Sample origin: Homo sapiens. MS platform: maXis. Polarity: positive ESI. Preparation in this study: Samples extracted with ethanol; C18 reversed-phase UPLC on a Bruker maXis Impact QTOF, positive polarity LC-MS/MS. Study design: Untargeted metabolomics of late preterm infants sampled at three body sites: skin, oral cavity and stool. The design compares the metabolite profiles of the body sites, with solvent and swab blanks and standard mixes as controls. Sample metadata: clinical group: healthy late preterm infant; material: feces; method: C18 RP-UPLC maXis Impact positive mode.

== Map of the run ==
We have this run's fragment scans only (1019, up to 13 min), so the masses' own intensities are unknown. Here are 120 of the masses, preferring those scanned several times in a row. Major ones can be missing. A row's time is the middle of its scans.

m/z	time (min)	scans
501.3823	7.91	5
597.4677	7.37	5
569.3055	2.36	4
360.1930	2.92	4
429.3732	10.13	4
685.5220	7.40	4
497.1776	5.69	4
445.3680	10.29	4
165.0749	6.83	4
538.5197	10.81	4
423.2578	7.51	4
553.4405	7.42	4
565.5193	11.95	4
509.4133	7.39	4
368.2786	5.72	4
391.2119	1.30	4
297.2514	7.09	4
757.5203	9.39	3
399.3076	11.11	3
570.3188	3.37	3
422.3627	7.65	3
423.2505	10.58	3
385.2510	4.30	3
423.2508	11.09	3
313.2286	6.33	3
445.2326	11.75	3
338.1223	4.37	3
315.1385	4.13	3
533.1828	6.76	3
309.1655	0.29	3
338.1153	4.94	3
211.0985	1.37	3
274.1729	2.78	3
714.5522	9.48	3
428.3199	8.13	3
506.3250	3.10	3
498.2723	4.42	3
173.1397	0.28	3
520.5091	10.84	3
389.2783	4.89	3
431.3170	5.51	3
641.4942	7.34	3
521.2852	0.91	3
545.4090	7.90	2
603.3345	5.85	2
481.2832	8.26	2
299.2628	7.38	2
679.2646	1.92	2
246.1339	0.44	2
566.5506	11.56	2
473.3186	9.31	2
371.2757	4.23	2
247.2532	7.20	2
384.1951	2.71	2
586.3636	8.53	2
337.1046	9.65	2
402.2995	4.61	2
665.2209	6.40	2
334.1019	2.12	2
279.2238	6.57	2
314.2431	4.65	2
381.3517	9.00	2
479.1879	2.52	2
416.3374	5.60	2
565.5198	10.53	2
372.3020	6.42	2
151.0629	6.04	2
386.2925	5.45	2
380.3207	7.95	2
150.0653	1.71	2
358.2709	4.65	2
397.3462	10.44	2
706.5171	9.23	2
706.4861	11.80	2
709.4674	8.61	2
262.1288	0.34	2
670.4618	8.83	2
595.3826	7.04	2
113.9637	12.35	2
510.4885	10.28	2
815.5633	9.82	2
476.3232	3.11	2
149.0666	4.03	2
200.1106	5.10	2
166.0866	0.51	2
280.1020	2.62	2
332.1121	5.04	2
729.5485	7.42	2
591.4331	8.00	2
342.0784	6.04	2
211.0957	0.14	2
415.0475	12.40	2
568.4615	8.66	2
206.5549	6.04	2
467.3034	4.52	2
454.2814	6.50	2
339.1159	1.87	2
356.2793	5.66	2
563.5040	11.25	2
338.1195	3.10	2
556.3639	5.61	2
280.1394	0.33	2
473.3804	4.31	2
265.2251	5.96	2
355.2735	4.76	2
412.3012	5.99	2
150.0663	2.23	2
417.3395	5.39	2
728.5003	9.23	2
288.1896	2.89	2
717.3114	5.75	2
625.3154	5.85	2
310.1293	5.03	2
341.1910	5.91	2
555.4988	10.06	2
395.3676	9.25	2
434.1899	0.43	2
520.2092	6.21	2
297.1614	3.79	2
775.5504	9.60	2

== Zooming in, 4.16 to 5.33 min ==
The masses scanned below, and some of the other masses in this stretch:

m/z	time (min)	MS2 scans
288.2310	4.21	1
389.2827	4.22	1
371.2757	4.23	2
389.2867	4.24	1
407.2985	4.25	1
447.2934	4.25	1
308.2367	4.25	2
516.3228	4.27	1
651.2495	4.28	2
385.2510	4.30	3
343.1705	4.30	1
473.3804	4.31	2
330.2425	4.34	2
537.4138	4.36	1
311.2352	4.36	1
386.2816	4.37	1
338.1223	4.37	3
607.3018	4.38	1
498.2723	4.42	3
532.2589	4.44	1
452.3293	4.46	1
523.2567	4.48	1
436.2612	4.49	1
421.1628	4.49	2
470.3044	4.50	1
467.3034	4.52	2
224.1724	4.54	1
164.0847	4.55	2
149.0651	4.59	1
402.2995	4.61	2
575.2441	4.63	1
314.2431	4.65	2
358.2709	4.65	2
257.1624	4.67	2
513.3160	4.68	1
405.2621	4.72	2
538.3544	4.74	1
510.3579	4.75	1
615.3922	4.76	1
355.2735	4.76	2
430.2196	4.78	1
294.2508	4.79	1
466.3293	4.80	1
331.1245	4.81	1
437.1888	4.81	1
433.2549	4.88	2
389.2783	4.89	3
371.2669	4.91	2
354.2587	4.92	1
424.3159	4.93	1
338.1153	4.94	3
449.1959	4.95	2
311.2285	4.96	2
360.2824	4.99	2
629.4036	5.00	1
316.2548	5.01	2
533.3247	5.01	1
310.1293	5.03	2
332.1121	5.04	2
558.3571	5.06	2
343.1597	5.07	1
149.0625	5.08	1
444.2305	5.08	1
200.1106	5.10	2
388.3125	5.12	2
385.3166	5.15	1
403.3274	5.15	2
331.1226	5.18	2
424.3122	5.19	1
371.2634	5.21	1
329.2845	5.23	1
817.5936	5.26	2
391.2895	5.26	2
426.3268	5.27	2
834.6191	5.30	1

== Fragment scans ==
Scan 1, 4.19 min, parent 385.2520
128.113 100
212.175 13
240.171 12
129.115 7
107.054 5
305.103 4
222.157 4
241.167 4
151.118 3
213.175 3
Ion formula probably C17H33N6O4+. This scan alone may not settle the call.

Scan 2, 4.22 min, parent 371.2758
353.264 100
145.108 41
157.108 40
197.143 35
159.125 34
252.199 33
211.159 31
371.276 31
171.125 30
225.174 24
Neutral losses: H2O to 353.264.

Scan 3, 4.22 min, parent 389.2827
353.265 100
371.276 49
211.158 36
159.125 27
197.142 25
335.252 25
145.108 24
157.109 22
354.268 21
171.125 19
Neutral losses: 3 H2O to 335.252.

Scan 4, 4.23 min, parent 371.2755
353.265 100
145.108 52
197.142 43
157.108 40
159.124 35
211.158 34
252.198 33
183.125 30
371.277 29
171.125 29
Neutral losses: H2O to 353.265.

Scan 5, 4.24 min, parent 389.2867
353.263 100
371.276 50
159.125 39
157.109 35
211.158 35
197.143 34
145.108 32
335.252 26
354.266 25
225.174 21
Neutral losses: H2O to 371.276, 2 H2O to 353.263.

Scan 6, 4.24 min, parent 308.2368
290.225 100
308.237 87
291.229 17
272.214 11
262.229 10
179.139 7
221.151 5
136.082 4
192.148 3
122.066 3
Neutral losses: H2O to 290.225, 2 H2O to 272.214. Tentative formulas, best first: C17H30N3O2+ 0.21.

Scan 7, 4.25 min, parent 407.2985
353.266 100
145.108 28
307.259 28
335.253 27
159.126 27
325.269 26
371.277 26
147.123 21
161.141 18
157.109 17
Neutral losses: 2 H2O to 371.277, 3 H2O to 353.266. Small ions: 161.141 C6H17N4O+, 147.123 C5H15N4O+.

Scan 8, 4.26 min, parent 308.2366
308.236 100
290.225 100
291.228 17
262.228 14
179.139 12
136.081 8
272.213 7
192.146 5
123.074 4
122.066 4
Neutral losses: H2O to 290.225. Tentative formulas, best first: C17H30N3O2+ 0.18.

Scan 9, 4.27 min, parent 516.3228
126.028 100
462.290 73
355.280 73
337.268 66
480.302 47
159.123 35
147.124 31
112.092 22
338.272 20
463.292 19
Neutral losses: 2 H2O to 480.302, 3 H2O to 462.290. Small ions: 147.124 C5H15N4O+.

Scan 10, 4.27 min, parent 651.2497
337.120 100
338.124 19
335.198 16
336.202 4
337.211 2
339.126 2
Ion formula probably C34H36N4NaO8+.

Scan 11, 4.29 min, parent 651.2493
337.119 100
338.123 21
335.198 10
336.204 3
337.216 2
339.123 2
Ion formula probably C34H36N4NaO8+.

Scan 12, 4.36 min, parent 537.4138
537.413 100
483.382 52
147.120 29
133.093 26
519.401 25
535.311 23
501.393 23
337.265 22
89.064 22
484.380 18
Ion formula probably C32H57O6+.

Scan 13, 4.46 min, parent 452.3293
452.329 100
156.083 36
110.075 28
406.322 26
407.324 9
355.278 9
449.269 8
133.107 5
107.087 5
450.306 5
Ion formula probably C28H42N3O2+.

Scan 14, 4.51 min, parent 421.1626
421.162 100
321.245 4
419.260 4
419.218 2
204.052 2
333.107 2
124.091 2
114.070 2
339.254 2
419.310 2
Ion formula probably C23H26NaO6+. Another ion of the same compound would help confirm this.

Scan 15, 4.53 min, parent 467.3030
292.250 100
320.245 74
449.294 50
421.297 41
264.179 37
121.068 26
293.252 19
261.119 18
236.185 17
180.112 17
Neutral losses: H2O to 449.294, CH2O2 to 421.297.

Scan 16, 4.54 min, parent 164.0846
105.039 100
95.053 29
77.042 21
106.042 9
Tentative formulas, best first: C5H14N3OS+ 0.34.

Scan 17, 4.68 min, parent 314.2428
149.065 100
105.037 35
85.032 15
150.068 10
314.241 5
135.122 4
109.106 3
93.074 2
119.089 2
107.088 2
Ion formula C18H33O4+; adduct and structure open. What was isolated is the M+1 isotope of that ion.

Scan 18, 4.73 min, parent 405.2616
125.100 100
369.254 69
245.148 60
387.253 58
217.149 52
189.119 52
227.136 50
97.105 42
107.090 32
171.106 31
Ion formula probably C24H37O5+. This spectrum alone may not be enough to confirm it. Some main peaks are unassigned, so the spectrum may be mixed.

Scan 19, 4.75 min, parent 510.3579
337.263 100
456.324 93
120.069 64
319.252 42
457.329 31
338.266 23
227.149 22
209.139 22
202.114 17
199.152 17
Neutral losses: 3 H2O to 456.324.

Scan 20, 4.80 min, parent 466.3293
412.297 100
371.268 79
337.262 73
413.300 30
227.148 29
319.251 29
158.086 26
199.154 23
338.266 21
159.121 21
Neutral losses: 3 H2O to 412.297.

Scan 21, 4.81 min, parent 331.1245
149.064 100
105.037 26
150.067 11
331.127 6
Tentative formulas, best first: C16H19N4O2S+ 0.13.

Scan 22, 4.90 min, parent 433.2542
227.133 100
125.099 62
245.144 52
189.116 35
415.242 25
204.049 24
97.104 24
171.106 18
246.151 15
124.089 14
Neutral losses: H2O to 415.242.

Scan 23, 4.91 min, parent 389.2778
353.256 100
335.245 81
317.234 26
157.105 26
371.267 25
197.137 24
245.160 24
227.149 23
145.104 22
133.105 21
Neutral losses: H2O to 371.267, 2 H2O to 353.256, 3 H2O to 335.245.

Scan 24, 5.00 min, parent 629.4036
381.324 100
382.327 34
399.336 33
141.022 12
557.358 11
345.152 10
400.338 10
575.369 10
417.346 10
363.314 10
Ion formula probably C32H57N2O10+. Another ion of the same compound would help confirm this.
Peak assignments:
  575.369 C32H51N2O7+ (loss of 3 H2O)
  557.358 C32H49N2O6+
  417.346 C26H45N2O2+
  399.336 C26H43N2O+

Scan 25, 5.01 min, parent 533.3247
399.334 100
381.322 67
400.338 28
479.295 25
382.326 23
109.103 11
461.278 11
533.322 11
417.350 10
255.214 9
Neutral losses: 3 H2O to 479.295. Small ions: 109.103 C8H13+. Tentative formulas, best first: C26H49N2O7S+ 0.09.

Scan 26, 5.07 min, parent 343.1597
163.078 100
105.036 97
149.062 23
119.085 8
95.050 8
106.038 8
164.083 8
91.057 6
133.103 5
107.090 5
Ion formula probably C20H24ClN2O+. This scan alone may not settle the call. Some main peaks are unassigned, so the spectrum may be mixed.

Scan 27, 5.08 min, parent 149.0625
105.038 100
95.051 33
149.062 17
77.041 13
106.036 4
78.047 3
Small ions: 95.051 C6H7O+. Tentative formulas, best first: C6H13O2S+ 0.38.

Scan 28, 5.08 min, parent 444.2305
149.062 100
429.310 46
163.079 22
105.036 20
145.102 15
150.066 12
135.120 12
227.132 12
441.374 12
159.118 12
Small ions: 145.102 C11H13+.

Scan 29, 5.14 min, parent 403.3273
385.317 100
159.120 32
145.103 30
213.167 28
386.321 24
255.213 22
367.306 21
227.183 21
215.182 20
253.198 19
Neutral losses: H2O to 385.317, 2 H2O to 367.306. Tentative formulas, best first: C23H47O3S+ 0.14.

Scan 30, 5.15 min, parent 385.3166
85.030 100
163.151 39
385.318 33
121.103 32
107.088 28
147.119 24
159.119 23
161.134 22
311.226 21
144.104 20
Small ions: 121.103 C9H13+.

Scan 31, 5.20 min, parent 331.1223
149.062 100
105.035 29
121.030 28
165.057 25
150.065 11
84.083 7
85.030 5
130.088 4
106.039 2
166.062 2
Tentative formulas, best first: C16H19N4O2S+ 0.45.

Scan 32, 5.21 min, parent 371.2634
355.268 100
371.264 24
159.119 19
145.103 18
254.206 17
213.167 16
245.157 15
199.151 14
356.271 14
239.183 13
Tentative formulas, best first: C21H39O3S+ 0.24.

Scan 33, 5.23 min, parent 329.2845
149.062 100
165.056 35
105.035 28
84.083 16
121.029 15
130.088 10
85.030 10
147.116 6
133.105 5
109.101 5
Ion C18H37N2O3+, likely [M+H]+ of C18H36N2O3; structure open. Some main peaks are unassigned, so the spectrum may be mixed.

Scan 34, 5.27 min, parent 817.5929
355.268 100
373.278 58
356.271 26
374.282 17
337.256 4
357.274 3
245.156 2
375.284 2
Ion formula C48H81O10+; adduct and structure open. Some main peaks are unassigned, so the spectrum may be mixed.

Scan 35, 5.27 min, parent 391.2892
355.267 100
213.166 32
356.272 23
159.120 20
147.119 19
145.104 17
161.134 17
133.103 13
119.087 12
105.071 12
Ion C24H39O4+, likely [M+H]+ of C24H38O4; structure open. This scan alone may not settle the call.
Peak assignments:
  355.267 C24H35O2+ (loss of 2 H2O)
  213.166 C16H21+
  133.103 C10H13+
  119.087 C9H11+
  105.071 C8H9+
Candidates, with the chance of each:
  0.14 CC(CCC(=O)O)C1CCC2C3CC(=O)C4CC(O)CCC4(C)C3CCC12C as [M+H]+
  0.06 3beta,7beta-Dihydroxychol-5-en-24-oic Acid, CC(CCC(=O)O)C1CCC2C3C(O)C=C4CC(O)CCC4(C)C3CCC12C as [M+H]+
  0.04 Muricholic acid, CC(CCC(=O)O)C1CCC2C3C(O)C(O)C4CC(O)CCC4(C)C3CCC12C as [M+H-H2O]+
  0.03 12alpha-hydroxy-3-oxo-5beta-cholan-24-oate, CC(CCC(=O)O)C1CCC2C3CCC4CC(=O)CCC4(C)C3CC(O)C12C as [M+H]+
  0.73 other

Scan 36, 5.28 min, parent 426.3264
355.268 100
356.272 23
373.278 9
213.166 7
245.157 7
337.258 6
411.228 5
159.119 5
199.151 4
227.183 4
Ion formula probably C24H44NO5+. This scan alone may not settle the call. Some main peaks are unassigned, so the spectrum may be mixed.

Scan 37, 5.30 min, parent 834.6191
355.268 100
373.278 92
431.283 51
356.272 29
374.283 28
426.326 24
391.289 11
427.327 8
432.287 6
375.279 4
Ion formula C48H84NO10+; adduct and structure open.
Peak assignments:
  426.326 C24H44NO5+

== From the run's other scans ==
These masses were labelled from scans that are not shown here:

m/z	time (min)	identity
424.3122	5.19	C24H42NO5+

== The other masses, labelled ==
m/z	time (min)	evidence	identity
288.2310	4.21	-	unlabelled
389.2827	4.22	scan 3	unlabelled
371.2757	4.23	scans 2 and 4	unlabelled
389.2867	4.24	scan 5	unlabelled
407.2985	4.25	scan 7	unlabelled
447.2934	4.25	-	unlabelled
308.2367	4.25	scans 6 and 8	unlabelled
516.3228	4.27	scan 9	unlabelled
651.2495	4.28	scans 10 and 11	tentatively C34H36N4NaO8+
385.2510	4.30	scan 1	tentatively C17H33N6O4+
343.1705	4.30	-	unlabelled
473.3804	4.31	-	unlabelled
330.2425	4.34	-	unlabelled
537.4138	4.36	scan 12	tentatively C32H57O6+
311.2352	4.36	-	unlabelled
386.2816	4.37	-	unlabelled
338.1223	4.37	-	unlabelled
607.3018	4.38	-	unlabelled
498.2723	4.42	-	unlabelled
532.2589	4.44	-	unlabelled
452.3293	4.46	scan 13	tentatively C28H42N3O2+
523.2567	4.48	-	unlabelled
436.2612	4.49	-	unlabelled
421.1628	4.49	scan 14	tentatively C23H26NaO6+
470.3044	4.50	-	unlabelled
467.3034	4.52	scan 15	unlabelled
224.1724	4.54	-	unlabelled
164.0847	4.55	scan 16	unlabelled
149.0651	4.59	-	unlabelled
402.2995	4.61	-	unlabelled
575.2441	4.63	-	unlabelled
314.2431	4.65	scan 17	perhaps an isotope peak of C18H33O4+
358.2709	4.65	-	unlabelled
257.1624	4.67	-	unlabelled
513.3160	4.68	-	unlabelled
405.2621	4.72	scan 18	tentatively C24H37O5+ (the spectrum may be mixed)
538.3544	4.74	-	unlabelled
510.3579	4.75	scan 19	unlabelled
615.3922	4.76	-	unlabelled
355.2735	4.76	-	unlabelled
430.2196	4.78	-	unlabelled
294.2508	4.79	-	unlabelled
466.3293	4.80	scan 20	unlabelled
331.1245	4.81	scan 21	unlabelled
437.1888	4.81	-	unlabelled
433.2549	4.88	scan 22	unlabelled
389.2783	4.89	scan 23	unlabelled
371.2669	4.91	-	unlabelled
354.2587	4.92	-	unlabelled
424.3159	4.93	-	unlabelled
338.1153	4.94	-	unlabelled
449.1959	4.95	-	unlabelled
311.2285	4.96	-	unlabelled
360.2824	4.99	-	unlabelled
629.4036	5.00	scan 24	tentatively C32H57N2O10+
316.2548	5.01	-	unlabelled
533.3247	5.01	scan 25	unlabelled
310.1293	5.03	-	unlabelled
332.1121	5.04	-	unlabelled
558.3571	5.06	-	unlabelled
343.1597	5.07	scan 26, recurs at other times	tentatively C20H24ClN2O+ (the spectrum may be mixed) (perhaps background, or a peak's tail)
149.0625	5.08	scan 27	unlabelled
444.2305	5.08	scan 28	unlabelled
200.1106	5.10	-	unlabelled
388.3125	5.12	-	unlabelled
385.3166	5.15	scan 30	unlabelled
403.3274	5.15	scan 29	unlabelled
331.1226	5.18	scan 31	unlabelled
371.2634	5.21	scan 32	unlabelled
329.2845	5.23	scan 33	probably C18H36N2O3 [M+H]+ (the spectrum may be mixed)
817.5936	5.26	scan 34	probably C48H81O10+ (the spectrum may be mixed)
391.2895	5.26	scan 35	probably C24H38O4 [M+H]+
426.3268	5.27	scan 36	tentatively C24H44NO5+ (the spectrum may be mixed)
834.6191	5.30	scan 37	C48H84NO10+